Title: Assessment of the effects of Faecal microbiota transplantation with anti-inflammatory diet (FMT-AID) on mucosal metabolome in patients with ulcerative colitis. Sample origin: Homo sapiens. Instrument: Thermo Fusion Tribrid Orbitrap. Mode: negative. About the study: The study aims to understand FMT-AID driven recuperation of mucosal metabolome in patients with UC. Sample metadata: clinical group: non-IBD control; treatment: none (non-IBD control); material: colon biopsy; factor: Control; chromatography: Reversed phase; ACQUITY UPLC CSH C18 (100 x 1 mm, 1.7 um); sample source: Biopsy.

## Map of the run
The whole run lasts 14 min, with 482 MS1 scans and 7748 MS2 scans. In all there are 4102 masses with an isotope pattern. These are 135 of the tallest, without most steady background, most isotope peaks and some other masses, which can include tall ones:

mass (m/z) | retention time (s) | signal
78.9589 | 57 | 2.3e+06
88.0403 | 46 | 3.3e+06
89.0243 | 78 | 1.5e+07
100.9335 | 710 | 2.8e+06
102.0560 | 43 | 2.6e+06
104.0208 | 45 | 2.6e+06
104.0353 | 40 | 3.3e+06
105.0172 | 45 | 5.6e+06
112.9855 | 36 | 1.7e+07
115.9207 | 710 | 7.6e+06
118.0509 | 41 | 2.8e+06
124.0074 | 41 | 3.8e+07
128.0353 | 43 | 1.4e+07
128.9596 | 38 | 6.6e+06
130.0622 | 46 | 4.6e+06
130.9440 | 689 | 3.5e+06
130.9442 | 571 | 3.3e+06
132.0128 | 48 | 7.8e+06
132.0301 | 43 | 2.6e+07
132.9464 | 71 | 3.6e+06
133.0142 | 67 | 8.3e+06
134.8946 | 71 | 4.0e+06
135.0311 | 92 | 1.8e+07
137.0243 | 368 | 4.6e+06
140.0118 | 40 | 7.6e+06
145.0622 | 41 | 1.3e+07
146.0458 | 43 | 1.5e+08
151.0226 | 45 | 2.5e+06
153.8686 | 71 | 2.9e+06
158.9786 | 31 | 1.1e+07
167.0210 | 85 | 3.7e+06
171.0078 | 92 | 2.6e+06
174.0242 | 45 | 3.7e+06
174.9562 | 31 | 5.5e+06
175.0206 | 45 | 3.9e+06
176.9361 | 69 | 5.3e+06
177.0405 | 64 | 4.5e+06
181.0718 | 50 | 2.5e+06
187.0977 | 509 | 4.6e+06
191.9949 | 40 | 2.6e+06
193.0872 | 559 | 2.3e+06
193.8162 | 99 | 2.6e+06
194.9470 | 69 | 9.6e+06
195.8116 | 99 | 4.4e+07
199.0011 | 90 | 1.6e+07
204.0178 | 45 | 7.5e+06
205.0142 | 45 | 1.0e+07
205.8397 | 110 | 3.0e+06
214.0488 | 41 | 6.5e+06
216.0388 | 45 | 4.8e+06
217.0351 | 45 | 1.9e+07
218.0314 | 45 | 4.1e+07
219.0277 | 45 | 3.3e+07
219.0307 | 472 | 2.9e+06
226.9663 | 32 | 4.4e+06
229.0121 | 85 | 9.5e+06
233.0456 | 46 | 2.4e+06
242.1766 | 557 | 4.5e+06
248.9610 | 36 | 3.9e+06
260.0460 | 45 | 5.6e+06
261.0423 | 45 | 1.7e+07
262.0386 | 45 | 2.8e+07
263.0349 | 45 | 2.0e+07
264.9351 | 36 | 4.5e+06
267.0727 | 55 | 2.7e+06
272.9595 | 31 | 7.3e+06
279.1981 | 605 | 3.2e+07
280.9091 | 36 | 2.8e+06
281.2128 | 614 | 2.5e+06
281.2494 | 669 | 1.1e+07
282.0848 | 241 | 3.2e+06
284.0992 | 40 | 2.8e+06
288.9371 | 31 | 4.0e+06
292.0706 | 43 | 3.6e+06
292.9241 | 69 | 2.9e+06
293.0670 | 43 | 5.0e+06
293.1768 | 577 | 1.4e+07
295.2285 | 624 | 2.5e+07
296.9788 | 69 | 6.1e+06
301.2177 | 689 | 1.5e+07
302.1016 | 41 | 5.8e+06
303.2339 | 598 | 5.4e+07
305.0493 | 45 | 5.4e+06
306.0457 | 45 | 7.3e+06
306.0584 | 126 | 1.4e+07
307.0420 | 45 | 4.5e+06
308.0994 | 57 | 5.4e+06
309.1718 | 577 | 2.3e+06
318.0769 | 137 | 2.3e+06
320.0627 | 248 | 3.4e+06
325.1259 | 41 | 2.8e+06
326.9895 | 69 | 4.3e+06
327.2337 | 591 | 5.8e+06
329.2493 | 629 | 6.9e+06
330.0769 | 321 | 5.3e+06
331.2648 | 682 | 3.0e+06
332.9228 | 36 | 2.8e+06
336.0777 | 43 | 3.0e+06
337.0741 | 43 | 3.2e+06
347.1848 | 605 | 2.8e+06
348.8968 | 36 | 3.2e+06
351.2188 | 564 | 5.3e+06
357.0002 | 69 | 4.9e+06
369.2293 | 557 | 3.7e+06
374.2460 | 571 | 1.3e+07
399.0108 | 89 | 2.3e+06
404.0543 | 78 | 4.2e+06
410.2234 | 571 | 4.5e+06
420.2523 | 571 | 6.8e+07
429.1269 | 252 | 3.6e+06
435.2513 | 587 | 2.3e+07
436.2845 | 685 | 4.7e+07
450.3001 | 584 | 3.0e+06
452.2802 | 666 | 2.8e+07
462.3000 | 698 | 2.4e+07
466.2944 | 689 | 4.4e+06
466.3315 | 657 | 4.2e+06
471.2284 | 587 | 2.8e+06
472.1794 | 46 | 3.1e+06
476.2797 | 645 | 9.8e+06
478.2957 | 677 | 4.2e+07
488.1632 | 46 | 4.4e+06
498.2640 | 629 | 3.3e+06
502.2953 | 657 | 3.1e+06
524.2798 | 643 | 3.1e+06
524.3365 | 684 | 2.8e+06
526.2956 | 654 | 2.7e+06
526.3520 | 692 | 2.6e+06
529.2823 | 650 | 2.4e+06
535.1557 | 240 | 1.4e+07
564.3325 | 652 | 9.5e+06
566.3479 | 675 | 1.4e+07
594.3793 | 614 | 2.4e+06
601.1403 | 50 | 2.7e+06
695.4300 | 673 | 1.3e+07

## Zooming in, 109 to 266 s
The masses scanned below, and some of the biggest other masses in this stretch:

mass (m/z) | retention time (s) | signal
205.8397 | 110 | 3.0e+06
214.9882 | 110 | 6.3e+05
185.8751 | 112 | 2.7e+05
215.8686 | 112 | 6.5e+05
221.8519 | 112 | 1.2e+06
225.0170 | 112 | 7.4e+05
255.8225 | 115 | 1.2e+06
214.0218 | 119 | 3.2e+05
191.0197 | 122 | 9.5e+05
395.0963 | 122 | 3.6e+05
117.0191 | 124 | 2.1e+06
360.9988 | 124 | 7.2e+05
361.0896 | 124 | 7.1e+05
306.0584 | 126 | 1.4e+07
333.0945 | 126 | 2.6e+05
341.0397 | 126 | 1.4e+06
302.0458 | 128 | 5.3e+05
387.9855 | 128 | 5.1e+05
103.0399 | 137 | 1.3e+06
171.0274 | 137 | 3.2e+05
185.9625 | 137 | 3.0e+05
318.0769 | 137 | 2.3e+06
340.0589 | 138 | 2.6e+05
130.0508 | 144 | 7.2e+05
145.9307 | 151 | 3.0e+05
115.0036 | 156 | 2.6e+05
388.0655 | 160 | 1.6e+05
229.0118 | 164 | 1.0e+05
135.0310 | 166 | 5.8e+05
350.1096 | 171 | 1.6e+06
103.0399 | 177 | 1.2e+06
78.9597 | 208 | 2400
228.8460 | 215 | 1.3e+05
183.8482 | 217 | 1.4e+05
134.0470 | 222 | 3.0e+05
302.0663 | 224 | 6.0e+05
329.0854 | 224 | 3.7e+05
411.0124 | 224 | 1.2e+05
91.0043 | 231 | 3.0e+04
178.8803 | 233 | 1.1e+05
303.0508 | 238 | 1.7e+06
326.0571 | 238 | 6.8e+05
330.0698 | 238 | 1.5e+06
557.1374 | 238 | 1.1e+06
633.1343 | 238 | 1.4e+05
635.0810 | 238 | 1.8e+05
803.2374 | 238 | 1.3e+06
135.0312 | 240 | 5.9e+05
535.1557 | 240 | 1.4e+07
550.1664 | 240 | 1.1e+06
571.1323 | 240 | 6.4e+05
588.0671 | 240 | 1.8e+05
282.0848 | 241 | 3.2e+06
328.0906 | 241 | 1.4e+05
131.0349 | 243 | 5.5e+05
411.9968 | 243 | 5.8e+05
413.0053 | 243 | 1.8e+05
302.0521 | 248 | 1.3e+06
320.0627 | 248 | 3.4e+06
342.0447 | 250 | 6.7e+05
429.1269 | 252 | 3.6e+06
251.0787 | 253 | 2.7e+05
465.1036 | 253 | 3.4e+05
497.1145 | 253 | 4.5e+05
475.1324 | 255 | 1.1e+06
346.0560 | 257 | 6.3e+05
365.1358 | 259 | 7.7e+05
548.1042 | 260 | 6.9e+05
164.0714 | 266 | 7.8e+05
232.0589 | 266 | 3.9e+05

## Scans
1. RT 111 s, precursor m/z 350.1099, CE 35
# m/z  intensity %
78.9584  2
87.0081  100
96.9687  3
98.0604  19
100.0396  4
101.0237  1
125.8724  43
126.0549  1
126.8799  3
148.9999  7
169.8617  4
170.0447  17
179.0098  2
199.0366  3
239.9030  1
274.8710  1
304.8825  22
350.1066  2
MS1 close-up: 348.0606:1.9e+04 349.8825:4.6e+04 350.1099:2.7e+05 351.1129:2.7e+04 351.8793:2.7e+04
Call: Ion C13H20NO10-, likely [M-H]- of C13H21NO10; structure open. Confidence 0.97. Class: Organooxygen compounds.

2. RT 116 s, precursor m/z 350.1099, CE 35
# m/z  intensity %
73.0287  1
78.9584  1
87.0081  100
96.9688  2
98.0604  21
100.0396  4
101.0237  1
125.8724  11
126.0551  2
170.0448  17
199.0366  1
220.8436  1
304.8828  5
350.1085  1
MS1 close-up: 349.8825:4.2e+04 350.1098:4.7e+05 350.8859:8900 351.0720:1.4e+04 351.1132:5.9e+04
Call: Ion C13H20NO10-, likely [M-H]- of C13H21NO10; structure open. Confidence 0.99. Class: Organooxygen compounds.

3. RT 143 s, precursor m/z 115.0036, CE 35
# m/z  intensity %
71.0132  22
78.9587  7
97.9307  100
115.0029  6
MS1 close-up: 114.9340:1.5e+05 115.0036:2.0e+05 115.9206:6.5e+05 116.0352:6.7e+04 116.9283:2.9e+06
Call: Best ion formula, uncertain: C4H3O4-. The spectrum may be mixed.

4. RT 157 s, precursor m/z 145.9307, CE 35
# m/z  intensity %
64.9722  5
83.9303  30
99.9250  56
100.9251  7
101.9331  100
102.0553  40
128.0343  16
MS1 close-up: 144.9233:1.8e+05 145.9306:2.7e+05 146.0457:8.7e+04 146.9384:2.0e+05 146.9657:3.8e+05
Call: Likely inorganic or metal-containing ion. Confidence 0.80.

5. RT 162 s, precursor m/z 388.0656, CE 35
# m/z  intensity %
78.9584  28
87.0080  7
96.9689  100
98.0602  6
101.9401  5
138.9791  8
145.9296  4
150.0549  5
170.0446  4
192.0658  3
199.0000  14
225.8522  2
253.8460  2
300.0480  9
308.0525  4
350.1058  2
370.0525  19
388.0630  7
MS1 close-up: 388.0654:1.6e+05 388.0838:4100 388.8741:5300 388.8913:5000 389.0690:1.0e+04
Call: Ion formula C11H19NO12P-; adduct and structure open. Confidence 1.00. Class: Organooxygen compounds.

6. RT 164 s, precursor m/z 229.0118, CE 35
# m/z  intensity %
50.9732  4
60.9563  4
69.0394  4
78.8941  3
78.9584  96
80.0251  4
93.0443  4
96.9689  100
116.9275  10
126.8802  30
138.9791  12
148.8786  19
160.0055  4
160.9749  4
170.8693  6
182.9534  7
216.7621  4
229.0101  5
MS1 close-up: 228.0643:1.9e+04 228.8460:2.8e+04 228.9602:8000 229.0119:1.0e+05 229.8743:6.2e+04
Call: Best ion formula, uncertain: C5H10O8P-. This ion alone may not settle the call. Confidence 0.86.

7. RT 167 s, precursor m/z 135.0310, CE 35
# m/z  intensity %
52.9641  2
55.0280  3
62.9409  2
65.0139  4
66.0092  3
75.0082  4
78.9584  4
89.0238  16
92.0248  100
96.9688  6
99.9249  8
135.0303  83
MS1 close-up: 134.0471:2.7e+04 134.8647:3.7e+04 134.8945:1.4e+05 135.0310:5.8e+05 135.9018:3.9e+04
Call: Ion formula C5H3N4O-; adduct and structure open. Confidence 0.99.

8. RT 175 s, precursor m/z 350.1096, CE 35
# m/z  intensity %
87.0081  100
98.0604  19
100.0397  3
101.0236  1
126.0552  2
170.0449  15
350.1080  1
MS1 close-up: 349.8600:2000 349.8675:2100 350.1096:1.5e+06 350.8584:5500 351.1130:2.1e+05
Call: Assigned product ions: 98.0604 C5H8NO-, 87.0081 C3H3O3-. Ion formula C13H20NO10-; adduct and structure open. Confidence 1.00. Class: Organooxygen compounds.

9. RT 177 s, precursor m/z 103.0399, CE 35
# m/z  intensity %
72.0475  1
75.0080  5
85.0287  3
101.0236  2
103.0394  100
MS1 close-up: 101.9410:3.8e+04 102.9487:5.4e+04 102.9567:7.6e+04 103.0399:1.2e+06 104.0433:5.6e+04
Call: Assigned ions: 85.0287 C4H5O2-, 75.0080 C2H3O3-. Ion C4H7O3-, likely [M-H]- of C4H8O3; structure open. Confidence 0.98.
Chance of each structure for C4H8O3 [M-H]-: Ethoxyacetic acid, CCOCC(=O)O, p=0.39; but-1-ene-1,1,2-triol, CCC(O)=C(O)O, p=0.20; 4-Hydroxybutyric acid, O=C(O)CCCO, p=0.12; 1,3-Dihydroxybutan-2-one, CC(O)C(=O)CO, p=0.09; something else, p=0.20

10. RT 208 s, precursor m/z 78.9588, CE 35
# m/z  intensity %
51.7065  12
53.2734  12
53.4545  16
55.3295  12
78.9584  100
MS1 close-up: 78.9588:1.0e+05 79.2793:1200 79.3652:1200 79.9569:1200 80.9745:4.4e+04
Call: Ion formula O3P-; adduct and structure open. May be an in-source fragment.

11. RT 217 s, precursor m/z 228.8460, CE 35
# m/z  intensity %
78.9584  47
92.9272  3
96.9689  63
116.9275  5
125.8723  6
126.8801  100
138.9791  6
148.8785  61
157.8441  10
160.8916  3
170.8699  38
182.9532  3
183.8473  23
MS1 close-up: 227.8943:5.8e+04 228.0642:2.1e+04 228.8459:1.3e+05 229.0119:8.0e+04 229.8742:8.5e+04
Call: Likely inorganic or metal-containing ion. Confidence 0.80.

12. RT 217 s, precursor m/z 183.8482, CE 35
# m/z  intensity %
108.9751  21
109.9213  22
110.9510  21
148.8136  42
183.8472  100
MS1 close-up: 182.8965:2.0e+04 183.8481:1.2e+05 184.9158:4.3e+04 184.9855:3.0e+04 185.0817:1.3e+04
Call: Likely inorganic or metal-containing ion. Confidence 0.65.

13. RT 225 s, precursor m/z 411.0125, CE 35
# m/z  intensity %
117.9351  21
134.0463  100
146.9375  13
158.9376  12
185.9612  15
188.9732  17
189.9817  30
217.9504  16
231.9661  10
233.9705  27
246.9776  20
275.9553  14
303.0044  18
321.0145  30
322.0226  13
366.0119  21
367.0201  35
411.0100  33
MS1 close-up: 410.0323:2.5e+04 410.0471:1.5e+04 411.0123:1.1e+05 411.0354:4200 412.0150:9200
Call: Likely inorganic or metal-containing ion. Confidence 0.65.

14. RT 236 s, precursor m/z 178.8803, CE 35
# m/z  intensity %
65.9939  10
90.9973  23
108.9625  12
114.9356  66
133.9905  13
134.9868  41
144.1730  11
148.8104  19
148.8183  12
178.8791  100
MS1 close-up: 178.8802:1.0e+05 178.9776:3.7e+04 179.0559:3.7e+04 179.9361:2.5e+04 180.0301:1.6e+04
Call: Likely inorganic or metal-containing ion. Confidence 0.80. The spectrum may be mixed.

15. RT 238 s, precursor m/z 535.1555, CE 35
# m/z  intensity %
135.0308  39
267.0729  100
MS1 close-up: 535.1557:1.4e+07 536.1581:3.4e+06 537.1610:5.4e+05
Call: Ion formula C20H23N8O10-; adduct and structure open. Confidence 0.99. Class: Purine nucleosides.

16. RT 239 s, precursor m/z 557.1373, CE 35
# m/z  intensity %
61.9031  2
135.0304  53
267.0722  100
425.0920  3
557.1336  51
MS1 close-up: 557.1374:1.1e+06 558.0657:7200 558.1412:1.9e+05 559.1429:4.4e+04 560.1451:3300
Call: Comes out with scan 15, and the two masses fit one molecule, C20H24N8O10, as [M-H]- there and [M+Na-2H]- here. That would make the ion C20H22N8NaO10-.

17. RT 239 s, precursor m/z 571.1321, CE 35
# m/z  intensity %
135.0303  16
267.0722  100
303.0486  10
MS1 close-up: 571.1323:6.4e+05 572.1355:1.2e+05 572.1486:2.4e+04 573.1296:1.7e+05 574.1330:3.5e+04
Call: Appears at about the same time as scan 15, and the two masses fit one molecule, C20H24N8O10, as [M-H]- there and [M+Cl]- here. So this ion is probably C20H24ClN8O10-.

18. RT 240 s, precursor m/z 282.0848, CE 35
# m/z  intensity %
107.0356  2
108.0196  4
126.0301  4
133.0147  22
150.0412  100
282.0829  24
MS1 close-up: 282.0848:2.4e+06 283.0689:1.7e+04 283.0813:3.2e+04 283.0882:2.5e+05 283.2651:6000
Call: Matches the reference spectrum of Guanosine. Formula C10H13N5O5, ion [M-H]-, structure c1(=N)nc(O)c2ncn(C3OC(CO)C(O)C3O)c2[nH]1. Class: Purine nucleosides.

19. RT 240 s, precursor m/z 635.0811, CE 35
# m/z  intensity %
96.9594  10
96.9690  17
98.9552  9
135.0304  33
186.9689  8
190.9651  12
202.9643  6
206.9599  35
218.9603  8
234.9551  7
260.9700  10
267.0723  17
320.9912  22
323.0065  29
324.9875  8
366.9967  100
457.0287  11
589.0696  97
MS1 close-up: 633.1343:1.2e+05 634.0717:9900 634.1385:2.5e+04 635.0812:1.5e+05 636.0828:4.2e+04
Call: Ranked ion formulas (unconfirmed): C21H25N4O15P2-, score 0.26. Mass differences fit CH2O2 to 589.0696.

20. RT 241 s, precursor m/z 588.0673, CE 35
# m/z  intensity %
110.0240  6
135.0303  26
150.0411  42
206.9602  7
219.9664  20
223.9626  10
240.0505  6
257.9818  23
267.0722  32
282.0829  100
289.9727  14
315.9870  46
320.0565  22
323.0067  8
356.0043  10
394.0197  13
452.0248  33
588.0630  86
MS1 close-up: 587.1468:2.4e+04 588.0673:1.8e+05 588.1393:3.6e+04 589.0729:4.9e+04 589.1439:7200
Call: No confident match or formula.

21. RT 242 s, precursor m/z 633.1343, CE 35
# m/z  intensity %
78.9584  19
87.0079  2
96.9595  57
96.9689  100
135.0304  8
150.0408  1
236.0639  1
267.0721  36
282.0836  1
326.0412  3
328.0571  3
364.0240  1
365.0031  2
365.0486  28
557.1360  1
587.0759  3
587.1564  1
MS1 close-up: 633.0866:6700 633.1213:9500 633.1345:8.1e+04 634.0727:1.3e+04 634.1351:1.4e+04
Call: Best ion formula, uncertain: C20H26N8O14P-. This ion alone may not settle the call. Confidence 0.66.

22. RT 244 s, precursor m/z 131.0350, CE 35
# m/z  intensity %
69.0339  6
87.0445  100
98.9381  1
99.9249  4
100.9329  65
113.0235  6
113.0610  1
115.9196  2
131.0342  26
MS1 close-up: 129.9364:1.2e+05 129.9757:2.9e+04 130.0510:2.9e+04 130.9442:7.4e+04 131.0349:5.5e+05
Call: Ion formula C5H7O4-; adduct and structure open. Confidence 1.00. Class: Fatty Acyls.

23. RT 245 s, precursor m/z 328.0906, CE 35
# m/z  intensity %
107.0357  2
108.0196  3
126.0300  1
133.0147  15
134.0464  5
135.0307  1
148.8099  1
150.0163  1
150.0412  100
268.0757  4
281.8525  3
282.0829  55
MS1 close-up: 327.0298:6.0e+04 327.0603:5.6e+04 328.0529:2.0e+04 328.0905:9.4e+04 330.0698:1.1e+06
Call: Elutes with scan 18, and the two masses fit one molecule, C10H13N5O5, as [M-H]- there and [M+HCOO]- here. The ion is then C11H14N5O7-.

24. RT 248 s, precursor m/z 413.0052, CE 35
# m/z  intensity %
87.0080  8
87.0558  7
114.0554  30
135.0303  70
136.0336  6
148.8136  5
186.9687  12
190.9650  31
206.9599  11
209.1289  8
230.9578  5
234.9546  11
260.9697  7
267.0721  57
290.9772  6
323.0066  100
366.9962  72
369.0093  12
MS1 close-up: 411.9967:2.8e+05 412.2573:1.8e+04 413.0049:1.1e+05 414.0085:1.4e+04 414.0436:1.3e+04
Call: Ranked ion formulas (unconfirmed): C13H9N4O10S-, score 0.29. Mass differences fit CH2O2 to 366.9962.

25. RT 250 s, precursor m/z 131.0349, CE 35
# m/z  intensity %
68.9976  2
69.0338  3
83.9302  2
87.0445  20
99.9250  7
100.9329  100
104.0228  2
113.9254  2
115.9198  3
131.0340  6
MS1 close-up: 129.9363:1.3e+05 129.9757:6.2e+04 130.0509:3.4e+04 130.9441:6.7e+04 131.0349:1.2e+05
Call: Ion formula C5H7O4-; adduct and structure open. This scan alone may not settle the call. Some main peaks are unassigned, so the spectrum may be mixed.

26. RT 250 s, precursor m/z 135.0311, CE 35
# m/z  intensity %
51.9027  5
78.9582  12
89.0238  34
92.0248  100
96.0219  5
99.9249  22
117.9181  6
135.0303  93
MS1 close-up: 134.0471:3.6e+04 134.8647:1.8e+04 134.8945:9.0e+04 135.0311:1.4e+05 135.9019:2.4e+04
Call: Elutes with scan 15, which has this ion among its fragments, so it may be a piece broken off in the ion source. Going by this scan only: Ion formula C5H3N4O-; adduct and structure open. This scan alone may not settle the call. Confidence 0.90.

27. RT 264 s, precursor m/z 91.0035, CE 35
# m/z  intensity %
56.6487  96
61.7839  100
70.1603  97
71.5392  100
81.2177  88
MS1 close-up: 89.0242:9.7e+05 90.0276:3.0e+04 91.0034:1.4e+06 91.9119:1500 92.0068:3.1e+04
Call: Likely inorganic or metal-containing ion. This scan alone may not settle the call. Confidence 0.77.

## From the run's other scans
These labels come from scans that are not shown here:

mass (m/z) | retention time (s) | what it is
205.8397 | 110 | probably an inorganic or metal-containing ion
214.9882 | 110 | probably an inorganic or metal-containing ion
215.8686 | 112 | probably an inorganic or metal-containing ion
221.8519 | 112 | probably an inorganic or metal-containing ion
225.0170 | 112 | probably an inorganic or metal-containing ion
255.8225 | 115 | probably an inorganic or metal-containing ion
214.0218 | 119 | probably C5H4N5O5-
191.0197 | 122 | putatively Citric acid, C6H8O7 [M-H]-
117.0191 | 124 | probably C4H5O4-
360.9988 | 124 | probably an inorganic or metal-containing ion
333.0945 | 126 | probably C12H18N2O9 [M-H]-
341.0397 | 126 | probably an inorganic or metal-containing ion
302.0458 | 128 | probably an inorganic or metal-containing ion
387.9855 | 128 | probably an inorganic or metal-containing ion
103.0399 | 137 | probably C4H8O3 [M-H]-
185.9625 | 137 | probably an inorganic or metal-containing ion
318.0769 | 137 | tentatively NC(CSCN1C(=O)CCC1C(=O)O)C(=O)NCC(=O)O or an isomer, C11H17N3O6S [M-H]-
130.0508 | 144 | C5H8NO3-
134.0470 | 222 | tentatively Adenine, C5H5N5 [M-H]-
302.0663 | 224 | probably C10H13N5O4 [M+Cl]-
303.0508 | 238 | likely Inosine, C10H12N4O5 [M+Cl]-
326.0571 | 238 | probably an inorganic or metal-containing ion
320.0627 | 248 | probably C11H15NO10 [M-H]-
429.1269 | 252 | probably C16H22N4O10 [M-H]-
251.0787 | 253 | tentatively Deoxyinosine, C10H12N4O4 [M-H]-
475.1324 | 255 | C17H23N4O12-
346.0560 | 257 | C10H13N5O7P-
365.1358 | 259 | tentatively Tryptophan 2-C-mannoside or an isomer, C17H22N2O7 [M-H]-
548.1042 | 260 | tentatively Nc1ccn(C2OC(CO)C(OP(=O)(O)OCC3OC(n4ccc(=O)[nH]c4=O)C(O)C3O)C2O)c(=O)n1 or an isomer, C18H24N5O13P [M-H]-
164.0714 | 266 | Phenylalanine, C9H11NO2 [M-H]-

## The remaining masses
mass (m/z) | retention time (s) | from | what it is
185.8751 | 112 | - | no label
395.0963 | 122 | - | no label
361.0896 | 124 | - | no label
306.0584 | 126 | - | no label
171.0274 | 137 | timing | probably [M-H+HCOONa]- of the molecule that gives 103.0399 (C4H8O3)
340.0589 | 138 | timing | probably [M+Na-2H]- of the molecule that gives 318.0769 (tentatively NC(CSCN1C(=O)CCC1C(=O)O)C(=O)NCC(=O)O or an isomer)
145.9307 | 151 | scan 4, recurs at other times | probably an inorganic or metal-containing ion (perhaps background, or a peak's tail)
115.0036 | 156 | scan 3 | tentatively C4H3O4- (the spectrum may be mixed)
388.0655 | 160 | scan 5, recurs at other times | C11H19NO12P- (perhaps background, or a peak's tail)
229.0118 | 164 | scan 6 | tentatively C5H10O8P-
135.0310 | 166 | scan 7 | C5H3N4O-
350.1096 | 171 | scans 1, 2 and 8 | probably C13H21NO10 [M-H]-
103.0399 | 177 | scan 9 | probably C4H8O3 [M-H]-
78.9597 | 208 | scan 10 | probably O3P-
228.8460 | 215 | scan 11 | probably an inorganic or metal-containing ion
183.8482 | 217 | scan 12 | probably an inorganic or metal-containing ion
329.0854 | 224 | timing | probably [M+NO3]- of the molecule that gives 302.0663 (C10H13N5O4)
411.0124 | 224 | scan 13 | probably an inorganic or metal-containing ion
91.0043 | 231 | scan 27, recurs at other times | probably an inorganic or metal-containing ion (perhaps background, or a peak's tail)
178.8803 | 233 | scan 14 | probably an inorganic or metal-containing ion
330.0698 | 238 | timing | probably [M+NO3]- of the molecule that gives 303.0508 (likely Inosine)
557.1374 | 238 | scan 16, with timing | probably [2M+Na-2H]- of the molecule that gives 303.0508 (likely Inosine)
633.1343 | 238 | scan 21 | tentatively C20H26N8O14P-
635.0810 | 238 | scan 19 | no label
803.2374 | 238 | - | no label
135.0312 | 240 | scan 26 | probably C5H3N4O-
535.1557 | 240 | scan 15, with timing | probably [2M-H]- of the molecule that gives 303.0508 (likely Inosine)
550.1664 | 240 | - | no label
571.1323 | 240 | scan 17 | probably C20H24ClN8O10-
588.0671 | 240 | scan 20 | no label
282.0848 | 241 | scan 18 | putatively Guanosine, C10H13N5O5 [M-H]-
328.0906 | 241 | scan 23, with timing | probably [M+HCOO]- of the molecule that gives 282.0848 (putatively Guanosine)
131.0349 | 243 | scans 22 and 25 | C5H7O4-
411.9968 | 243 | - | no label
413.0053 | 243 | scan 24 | no label
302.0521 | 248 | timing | probably [M-H-H2O]- of the molecule that gives 320.0627 (C11H15NO10)
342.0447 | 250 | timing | probably [M+Na-2H]- of the molecule that gives 320.0627 (C11H15NO10)
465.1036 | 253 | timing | probably [M+Cl]- of the molecule that gives 429.1269 (C16H22N4O10)
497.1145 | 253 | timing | probably [M-H+HCOONa]- of the molecule that gives 429.1269 (C16H22N4O10)
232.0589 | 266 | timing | probably [M-H+HCOONa]- of the molecule that gives 164.0714 (Phenylalanine)

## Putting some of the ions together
- At 137 s, 2 masses probably come from one molecule, tentatively NC(CSCN1C(=O)CCC1C(=O)O)C(=O)NCC(=O)O or an isomer (C11H17N3O6S): 318.0769 [M-H]- and 340.0589 [M+Na-2H]-.
- At 137 s, 2 masses probably come from one molecule, C4H8O3: 103.0399 [M-H]- and 171.0274 [M-H+HCOONa]-.
- At 224 s, 2 masses probably come from one molecule, C10H13N5O4: 302.0663 [M+Cl]- and 329.0854 [M+NO3]-.
- At 238 s, 4 masses probably come from one molecule, likely Inosine (C10H12N4O5): 303.0508 [M+Cl]-, 330.0698 [M+NO3]-, 535.1557 [2M-H]- and 557.1374 [2M+Na-2H]-.
- At 241 s, 2 masses probably come from one molecule, putatively Guanosine (C10H13N5O5): 282.0848 [M-H]- and 328.0906 [M+HCOO]-.
- At 248 s, 3 masses probably come from one molecule, C11H15NO10: 320.0627 [M-H]-, 342.0447 [M+Na-2H]- and 302.0521 [M-H-H2O]-.
- At 252 s, 3 masses probably come from one molecule, C16H22N4O10: 429.1269 [M-H]-, 465.1036 [M+Cl]- and 497.1145 [M-H+HCOONa]-.
- At 266 s, 2 masses probably come from one molecule, Phenylalanine (C9H11NO2): 164.0714 [M-H]- and 232.0589 [M-H+HCOONa]-.